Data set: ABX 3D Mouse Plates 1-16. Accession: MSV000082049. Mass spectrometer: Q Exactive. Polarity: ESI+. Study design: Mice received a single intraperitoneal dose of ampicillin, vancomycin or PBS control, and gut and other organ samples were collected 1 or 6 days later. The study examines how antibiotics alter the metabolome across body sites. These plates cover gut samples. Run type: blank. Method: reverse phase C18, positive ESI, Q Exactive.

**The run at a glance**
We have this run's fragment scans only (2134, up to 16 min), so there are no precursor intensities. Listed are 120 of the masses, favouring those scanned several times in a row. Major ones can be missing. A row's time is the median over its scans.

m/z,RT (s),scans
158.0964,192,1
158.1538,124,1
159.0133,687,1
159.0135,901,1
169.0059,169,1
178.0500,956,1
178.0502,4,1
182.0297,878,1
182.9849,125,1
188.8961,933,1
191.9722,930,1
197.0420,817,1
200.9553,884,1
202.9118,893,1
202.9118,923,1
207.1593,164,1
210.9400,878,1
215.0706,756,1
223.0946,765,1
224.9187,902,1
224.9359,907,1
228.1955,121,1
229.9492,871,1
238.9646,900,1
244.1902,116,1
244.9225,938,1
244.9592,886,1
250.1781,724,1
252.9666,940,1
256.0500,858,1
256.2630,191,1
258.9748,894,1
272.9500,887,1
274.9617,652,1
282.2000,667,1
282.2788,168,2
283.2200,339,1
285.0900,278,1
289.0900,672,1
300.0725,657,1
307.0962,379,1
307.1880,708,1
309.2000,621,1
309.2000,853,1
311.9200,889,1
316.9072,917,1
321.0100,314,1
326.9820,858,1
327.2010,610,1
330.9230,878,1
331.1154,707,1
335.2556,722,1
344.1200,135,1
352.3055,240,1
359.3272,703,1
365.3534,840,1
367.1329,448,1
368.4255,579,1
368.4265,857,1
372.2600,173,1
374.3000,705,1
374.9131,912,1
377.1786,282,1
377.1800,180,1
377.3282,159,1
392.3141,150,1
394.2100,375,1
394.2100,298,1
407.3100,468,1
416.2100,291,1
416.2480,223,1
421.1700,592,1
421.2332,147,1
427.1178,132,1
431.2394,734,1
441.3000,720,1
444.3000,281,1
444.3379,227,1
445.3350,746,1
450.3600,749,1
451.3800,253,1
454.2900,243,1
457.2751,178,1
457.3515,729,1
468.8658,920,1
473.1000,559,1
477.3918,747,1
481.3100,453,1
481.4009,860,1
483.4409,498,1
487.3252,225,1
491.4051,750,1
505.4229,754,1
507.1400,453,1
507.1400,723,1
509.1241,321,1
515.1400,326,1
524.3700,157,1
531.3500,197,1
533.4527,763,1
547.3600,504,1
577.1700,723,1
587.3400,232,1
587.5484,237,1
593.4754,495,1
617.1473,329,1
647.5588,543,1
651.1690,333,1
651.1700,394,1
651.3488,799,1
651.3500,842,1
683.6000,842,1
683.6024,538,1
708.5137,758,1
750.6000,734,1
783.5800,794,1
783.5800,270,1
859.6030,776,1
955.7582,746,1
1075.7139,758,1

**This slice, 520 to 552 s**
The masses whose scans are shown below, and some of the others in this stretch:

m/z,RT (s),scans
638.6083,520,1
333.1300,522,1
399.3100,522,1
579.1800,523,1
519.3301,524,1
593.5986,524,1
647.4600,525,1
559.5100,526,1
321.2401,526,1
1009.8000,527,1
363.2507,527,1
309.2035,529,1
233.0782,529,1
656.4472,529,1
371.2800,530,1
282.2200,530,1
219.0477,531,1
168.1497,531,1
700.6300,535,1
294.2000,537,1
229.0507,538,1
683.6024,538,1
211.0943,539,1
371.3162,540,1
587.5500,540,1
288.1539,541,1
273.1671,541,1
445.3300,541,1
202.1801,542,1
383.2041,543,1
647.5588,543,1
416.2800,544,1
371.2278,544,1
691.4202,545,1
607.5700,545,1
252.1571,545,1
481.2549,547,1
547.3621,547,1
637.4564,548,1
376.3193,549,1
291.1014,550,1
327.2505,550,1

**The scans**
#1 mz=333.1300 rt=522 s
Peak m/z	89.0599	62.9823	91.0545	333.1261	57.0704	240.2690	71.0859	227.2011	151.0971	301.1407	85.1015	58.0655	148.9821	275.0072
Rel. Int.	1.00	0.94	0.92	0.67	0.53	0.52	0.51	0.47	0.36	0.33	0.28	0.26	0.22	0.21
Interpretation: By mass alone: 91.0545 C7H7+, 89.0599 C4H9O2+, 85.1015 C6H13+, 71.0859 C5H11+, 58.0655 C3H8N+, 57.0704 C4H9+. Often a marker: 91.0545 (benzyl or tropylium), 89.0599 (polyethylene glycol unit); isomers are possible. No confident formula. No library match.

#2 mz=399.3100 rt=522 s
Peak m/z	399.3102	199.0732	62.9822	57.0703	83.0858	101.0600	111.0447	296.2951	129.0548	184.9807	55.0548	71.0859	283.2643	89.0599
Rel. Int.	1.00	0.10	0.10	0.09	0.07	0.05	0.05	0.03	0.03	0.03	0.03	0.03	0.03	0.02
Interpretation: By mass alone: 111.0447 C6H7O2+, 89.0599 C4H9O2+, 83.0858 C6H11+, 71.0859 C5H11+, 57.0703 C4H9+, 55.0548 C4H7+. Often a marker: 89.0599 (polyethylene glycol unit); isomers are possible. No confident formula. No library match.

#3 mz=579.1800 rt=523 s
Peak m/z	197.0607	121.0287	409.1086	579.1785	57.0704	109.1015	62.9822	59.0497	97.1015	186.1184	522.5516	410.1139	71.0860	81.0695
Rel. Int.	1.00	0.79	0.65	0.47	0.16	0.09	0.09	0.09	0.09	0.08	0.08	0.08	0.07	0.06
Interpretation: Tentative composition C38H27O6+.
Fragment ions:
57.0704 C4H9+
59.0497 C3H7O+
81.0695 C6H9+
197.0607 C13H9O2+
409.1086 C26H17O5+
579.1785 precursor

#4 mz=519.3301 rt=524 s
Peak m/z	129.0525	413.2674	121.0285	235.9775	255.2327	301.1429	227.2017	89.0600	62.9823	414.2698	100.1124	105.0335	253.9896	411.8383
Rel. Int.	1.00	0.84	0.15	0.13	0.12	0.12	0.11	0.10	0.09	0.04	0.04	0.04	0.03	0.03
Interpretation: Tentative composition C28H48NaO7+.
Fragment ions:
129.0525 C4H10NaO3+
227.2017 C14H27O2+
255.2327 C16H31O2+
301.1429 C16H22NaO4+

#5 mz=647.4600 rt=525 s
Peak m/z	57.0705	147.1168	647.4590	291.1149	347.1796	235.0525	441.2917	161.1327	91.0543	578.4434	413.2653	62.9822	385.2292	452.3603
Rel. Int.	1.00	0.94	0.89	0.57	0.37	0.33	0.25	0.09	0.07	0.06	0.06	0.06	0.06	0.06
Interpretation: Likely formula C42H63O3P ([M+H]+, ion C42H64O3P+). Likely class: Benzene and substituted derivatives.
Fragment ions:
57.0705 C4H9+
91.0543 C7H7+
147.1168 C11H15+
161.1327 C12H17+
235.0525 C12H12O3P+
291.1149 C16H20O3P+
647.4590 precursor

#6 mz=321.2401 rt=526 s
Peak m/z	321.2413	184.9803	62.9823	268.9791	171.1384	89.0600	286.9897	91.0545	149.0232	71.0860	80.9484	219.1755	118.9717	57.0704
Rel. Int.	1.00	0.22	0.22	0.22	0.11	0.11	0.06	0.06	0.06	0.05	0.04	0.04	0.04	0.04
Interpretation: Tentative composition C20H33O3+. The call may need more than this one scan.

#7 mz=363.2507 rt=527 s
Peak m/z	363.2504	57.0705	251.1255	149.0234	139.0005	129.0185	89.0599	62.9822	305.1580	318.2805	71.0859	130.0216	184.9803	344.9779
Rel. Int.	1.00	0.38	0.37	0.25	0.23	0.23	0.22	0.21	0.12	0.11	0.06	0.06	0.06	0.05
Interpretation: By mass alone: 89.0599 C4H9O2+, 71.0859 C5H11+, 57.0705 C4H9+. Often a marker: 89.0599 (polyethylene glycol unit); isomers are possible. Formula candidates: C20H36NaO4+ 0.10. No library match.

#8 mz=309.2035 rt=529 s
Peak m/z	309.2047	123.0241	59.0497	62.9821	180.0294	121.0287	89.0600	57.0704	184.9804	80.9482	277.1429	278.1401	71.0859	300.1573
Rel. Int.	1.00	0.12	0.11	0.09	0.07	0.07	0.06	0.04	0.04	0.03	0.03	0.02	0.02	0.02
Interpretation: Tentative composition C16H30NaO4+. The call may need more than this one scan.

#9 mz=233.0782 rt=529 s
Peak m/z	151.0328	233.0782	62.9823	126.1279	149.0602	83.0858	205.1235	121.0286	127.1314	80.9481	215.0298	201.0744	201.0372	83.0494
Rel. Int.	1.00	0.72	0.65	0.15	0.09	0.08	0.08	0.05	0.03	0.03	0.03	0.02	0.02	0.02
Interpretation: By mass alone: 83.0858 C6H11+. No confident formula. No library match.

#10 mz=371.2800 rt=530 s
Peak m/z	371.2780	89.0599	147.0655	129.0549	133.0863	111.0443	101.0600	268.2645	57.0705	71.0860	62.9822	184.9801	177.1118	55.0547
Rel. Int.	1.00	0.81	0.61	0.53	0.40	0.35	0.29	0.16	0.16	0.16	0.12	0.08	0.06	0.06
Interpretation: Tentative composition C21H39O5+.
Fragment ions:
55.0547 C4H7+
57.0705 C4H9+
71.0860 C5H11+
101.0600 C5H9O2+
111.0443 C6H7O2+
129.0549 C6H9O3+
147.0655 C6H11O4+
371.2780 precursor

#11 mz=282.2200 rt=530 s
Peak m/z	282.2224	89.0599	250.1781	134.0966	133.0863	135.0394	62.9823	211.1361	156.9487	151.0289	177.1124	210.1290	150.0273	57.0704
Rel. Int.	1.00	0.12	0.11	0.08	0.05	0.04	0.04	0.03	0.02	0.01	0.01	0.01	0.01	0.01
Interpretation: By mass alone: 134.0966 C9H12N+, 57.0704 C4H9+. No confident formula. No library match.

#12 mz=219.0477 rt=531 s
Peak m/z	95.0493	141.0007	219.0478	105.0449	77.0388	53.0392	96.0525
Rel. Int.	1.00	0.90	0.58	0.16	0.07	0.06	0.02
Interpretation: Likely Diphenylsulfone, O=S(=O)(c1ccccc1)c1ccccc1 (C12H10O2S, [M+H]+). Likely class: Benzene and substituted derivatives.
Possible structures for C12H10O2S [M+H]+ (probability):
Diphenylsulfone, O=S(=O)(c1ccccc1)c1ccccc1: 0.90
none of these: 0.10
Fragment ions:
53.0392 C4H5+
77.0388 C6H5+ phenyl
95.0493 C6H7O+
141.0007 C6H5O2S+ (*S(=O)(=O)c1ccccc1)
219.0478 precursor

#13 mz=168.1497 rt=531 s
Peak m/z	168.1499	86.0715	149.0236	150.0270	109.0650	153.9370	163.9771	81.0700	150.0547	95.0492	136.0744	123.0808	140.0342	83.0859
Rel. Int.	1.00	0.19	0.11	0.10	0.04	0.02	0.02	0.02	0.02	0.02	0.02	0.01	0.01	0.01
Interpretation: Likely formula C9H17N3 ([M+H]+, ion C9H18N3+).

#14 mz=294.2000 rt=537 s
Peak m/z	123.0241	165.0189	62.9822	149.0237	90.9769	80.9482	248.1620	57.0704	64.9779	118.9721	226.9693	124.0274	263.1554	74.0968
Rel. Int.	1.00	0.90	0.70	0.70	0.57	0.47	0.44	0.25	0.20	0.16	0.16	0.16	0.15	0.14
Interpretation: By mass alone: 74.0968 C4H12N+, 57.0704 C4H9+. No confident formula. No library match.

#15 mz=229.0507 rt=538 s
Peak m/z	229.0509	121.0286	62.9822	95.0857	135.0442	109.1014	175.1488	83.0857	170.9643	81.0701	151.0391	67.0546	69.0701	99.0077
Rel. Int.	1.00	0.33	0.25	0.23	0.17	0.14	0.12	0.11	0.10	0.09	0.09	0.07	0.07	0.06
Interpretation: No confident formula. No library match.

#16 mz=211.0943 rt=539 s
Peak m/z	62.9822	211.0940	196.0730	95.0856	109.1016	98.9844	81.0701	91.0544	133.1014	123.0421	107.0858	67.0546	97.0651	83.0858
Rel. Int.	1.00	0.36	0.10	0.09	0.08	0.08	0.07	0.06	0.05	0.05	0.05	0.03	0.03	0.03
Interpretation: Tentative composition C9H16NaO4+. The call may need more than this one scan.

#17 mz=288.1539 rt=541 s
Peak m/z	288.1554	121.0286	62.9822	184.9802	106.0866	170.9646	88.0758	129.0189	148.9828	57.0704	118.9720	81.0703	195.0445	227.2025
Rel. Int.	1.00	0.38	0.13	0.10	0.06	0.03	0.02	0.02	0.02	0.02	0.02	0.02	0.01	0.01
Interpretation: By mass alone: 106.0866 C4H12NO2+, 88.0758 C4H10NO+. No confident formula. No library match.

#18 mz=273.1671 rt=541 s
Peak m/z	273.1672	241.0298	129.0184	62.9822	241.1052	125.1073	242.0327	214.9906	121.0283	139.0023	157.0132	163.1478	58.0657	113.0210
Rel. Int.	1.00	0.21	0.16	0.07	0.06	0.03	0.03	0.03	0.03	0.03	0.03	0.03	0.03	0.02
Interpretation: By mass alone: 163.1478 C12H19+, 125.1073 C7H13N2+, 58.0657 C3H8N+. No confident formula. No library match.

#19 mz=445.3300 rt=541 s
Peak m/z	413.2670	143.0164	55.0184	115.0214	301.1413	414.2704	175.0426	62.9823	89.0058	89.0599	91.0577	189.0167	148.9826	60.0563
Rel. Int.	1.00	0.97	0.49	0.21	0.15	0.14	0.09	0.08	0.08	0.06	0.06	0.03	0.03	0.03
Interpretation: By mass alone: 89.0599 C4H9O2+, 55.0184 C3H3O+. No confident formula. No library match.

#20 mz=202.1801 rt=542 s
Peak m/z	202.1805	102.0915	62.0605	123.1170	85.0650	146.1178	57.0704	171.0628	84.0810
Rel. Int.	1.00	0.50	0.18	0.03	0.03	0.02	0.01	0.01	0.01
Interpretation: Neutral formula C11H23NO2 ([M+H]+); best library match 4-Hydroxy-1-(2-hydroxyethyl)-2,2,6,6-tetramethylpiperidine, SMILES CC1(C)CC(O)CC(C)(C)N1CCO.
Fragment ions:
62.0605 C2H8NO+
84.0810 C5H10N+ tetrahydropyridinium (piperidine type)
85.0650 C5H9O+
102.0915 C5H12NO+
123.1170 C9H15+
146.1178 C7H16NO2+ (loss of C4H8)
202.1805 precursor

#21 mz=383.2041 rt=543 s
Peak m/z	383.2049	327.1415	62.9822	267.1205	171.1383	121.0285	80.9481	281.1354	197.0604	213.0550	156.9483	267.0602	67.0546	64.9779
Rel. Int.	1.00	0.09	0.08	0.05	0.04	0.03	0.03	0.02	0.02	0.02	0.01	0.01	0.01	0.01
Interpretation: Tentatively Tributyl citrate, CCCCOC(=O)CC(O)(CC(=O)OCCCC)C(=O)OCCCC (C18H32O7, [M+Na]+).
Possible structures for C18H32O7 [M+Na]+ (probability):
Tributyl citrate, CCCCOC(=O)CC(O)(CC(=O)OCCCC)C(=O)OCCCC: 0.56
none of these: 0.44
Fragment ions:
67.0546 C5H7+
171.1383 C10H19O2+
267.1205 C12H20NaO5+
281.1354 C13H22NaO5+
327.1415 C14H24NaO7+ (loss of C4H8)
383.2049 precursor

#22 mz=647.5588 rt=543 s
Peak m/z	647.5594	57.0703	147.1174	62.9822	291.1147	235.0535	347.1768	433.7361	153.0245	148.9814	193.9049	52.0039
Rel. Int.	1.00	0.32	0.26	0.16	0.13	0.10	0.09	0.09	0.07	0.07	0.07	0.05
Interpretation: By mass alone: 147.1174 C11H15+, 57.0703 C4H9+. No confident formula. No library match.

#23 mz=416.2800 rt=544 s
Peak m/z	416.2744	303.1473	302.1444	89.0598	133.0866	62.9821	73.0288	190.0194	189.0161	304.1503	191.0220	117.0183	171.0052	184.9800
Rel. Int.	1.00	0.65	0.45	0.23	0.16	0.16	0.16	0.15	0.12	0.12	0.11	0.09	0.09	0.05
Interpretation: By mass alone: 133.0866 C6H13O3+, 89.0598 C4H9O2+, 73.0288 C3H5O2+. Often a marker: 133.0866 (polyethylene glycol unit), 89.0598 (polyethylene glycol unit); isomers are possible. No confident formula. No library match.

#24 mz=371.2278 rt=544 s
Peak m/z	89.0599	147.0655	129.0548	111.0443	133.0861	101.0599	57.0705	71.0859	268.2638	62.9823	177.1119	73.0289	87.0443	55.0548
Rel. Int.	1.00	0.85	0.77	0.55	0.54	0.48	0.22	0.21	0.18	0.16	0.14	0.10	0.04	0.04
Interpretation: Formula candidates: C16H35O9+ 0.64. The first would be C16H34O9 as [M+H]+. Assuming C16H35O9+: peaks explained: 177.1119 C8H17O4+, 147.0655 C6H11O4+, 133.0861 C6H13O3+, 129.0548 C6H9O3+, 111.0443 C6H7O2+, 101.0599 C5H9O2+, 89.0599 C4H9O2+, 87.0443 C4H7O2+, 73.0289 C3H5O2+, 71.0859 C5H11+, 57.0705 C4H9+, 55.0548 C4H7+. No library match.

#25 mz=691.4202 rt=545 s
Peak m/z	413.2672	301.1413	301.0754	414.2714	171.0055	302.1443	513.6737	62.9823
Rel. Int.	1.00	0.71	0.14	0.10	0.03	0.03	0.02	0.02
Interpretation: Tentative composition C40H60NaO8+.
Fragment ions:
301.1413 C16H22NaO4+

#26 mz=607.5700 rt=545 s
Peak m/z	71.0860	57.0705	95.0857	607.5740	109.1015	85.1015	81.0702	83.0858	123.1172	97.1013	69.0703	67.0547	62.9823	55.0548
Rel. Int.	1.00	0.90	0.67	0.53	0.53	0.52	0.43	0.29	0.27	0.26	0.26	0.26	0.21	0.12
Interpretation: By mass alone: 123.1172 C9H15+, 109.1015 C8H13+, 97.1013 C7H13+, 95.0857 C7H11+, 85.1015 C6H13+, 83.0858 C6H11+, 81.0702 C6H9+, 71.0860 C5H11+, 69.0703 C5H9+, 67.0547 C5H7+, 57.0705 C4H9+, 55.0548 C4H7+. Formula candidates: C39H75O4+ 0.30. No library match.

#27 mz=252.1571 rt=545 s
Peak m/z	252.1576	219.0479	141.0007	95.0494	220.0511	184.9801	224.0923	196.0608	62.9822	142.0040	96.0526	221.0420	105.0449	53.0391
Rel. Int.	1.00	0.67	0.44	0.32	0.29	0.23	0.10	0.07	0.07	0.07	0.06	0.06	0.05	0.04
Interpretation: By mass alone: 53.0391 C4H5+. No confident formula. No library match.

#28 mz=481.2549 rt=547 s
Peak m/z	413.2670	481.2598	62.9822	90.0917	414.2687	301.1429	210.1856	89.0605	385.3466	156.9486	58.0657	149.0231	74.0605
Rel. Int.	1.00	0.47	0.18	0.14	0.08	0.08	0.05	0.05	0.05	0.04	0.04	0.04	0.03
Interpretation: By mass alone: 90.0917 C4H12NO+, 89.0605 C4H9O2+. Formula candidates: C24H37N2O8+ 0.23. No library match.

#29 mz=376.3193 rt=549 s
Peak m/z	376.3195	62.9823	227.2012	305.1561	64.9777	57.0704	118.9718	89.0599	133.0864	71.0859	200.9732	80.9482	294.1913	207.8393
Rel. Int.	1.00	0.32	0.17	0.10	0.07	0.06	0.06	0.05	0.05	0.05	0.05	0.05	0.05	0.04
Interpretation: By mass alone: 89.0599 C4H9O2+, 71.0859 C5H11+, 57.0704 C4H9+. Often a marker: 89.0599 (polyethylene glycol unit); isomers are possible. No confident formula. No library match.

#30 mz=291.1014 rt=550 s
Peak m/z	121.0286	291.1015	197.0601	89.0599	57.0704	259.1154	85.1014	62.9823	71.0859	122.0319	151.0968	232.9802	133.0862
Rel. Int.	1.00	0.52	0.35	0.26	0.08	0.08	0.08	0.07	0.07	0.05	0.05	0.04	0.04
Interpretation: Likely formula C19H14O3 ([M+H]+, ion C19H15O3+). Likely class: Benzene and substituted derivatives.
Possible structures for C19H14O3 [M+H]+ (probability):
(4-hydroxyphenyl)-(4-phenoxyphenyl)methanone, O=C(c1ccc(O)cc1)c1ccc(Oc2ccccc2)cc1: 0.13
(4-hydroxyphenyl)-[4-(4-hydroxyphenyl)phenyl]methanone, O=C(c1ccc(O)cc1)c1ccc(-c2ccc(O)cc2)cc1: 0.10
(2-hydroxyphenyl)-(4-phenoxyphenyl)methanone, O=C(c1ccc(Oc2ccccc2)cc1)c1ccccc1O: 0.05
(4-hydroxyphenyl)-(4-hydroxy-3-phenylphenyl)methanone, O=C(c1ccc(O)cc1)c1ccc(O)c(-c2ccccc2)c1: 0.03
none of these: 0.69
Fragment ions:
197.0601 C13H9O2+ (loss of C6H6O)
291.1015 precursor

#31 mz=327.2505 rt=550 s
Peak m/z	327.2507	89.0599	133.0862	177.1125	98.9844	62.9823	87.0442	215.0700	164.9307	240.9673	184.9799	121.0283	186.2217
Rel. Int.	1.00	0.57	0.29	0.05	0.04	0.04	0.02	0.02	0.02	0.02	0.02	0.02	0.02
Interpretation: Tentative composition C17H36NaO4+.

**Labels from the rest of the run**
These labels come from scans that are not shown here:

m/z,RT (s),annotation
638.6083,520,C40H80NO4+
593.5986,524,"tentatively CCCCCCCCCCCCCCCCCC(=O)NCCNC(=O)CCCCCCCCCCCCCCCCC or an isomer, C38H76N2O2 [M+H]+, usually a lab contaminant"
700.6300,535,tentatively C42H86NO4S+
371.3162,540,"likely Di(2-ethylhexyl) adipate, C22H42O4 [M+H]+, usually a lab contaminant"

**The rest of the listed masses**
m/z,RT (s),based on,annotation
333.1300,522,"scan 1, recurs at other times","unknown (perhaps background, or a peak's tail)"
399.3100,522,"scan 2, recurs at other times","unknown (perhaps background, or a peak's tail)"
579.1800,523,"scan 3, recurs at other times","tentatively C38H27O6+ (perhaps background, or a peak's tail)"
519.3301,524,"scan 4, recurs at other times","tentatively C28H48NaO7+ (perhaps background, or a peak's tail)"
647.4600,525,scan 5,probably C42H63O3P [M+H]+
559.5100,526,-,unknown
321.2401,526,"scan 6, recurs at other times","tentatively C20H33O3+ (perhaps background, or a peak's tail)"
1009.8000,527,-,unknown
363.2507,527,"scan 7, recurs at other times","unknown (perhaps background, or a peak's tail)"
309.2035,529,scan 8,tentatively C16H30NaO4+
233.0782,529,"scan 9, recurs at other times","unknown (perhaps background, or a peak's tail)"
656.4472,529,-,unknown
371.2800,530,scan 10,tentatively C21H39O5+
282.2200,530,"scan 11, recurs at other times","unknown (perhaps background, or a peak's tail)"
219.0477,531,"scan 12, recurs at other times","likely Diphenylsulfone, C12H10O2S [M+H]+, usually a lab contaminant (perhaps background, or a peak's tail)"
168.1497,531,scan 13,probably C9H17N3 [M+H]+
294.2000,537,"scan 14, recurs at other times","unknown (perhaps background, or a peak's tail)"
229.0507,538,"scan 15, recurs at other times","unknown (perhaps background, or a peak's tail)"
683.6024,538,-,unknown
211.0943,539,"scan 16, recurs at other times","tentatively C9H16NaO4+ (perhaps background, or a peak's tail)"
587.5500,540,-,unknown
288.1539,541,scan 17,unknown
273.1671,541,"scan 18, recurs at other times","unknown (perhaps background, or a peak's tail)"
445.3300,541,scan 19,unknown
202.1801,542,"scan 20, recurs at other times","putatively 4-Hydroxy-1-(2-hydroxyethyl)-2,2,6,6-tetramethylpiperidine, C11H23NO2 [M+H]+, usually a lab contaminant (perhaps background, or a peak's tail)"
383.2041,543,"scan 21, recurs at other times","tentatively Tributyl citrate, C18H32O7 [M+Na]+, usually a lab contaminant (perhaps background, or a peak's tail)"
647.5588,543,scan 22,unknown
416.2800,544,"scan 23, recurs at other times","unknown (perhaps background, or a peak's tail)"
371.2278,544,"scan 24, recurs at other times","unknown (perhaps background, or a peak's tail)"
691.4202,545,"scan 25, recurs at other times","tentatively C40H60NaO8+ (perhaps background, or a peak's tail)"
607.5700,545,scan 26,unknown
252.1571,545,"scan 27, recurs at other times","unknown (perhaps background, or a peak's tail)"
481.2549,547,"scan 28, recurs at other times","unknown (perhaps background, or a peak's tail)"
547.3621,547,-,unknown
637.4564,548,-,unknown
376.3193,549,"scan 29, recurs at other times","unknown (perhaps background, or a peak's tail)"
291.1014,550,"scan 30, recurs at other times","probably C19H14O3 [M+H]+ (perhaps background, or a peak's tail)"
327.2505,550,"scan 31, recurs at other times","tentatively C17H36NaO4+ (perhaps background, or a peak's tail)"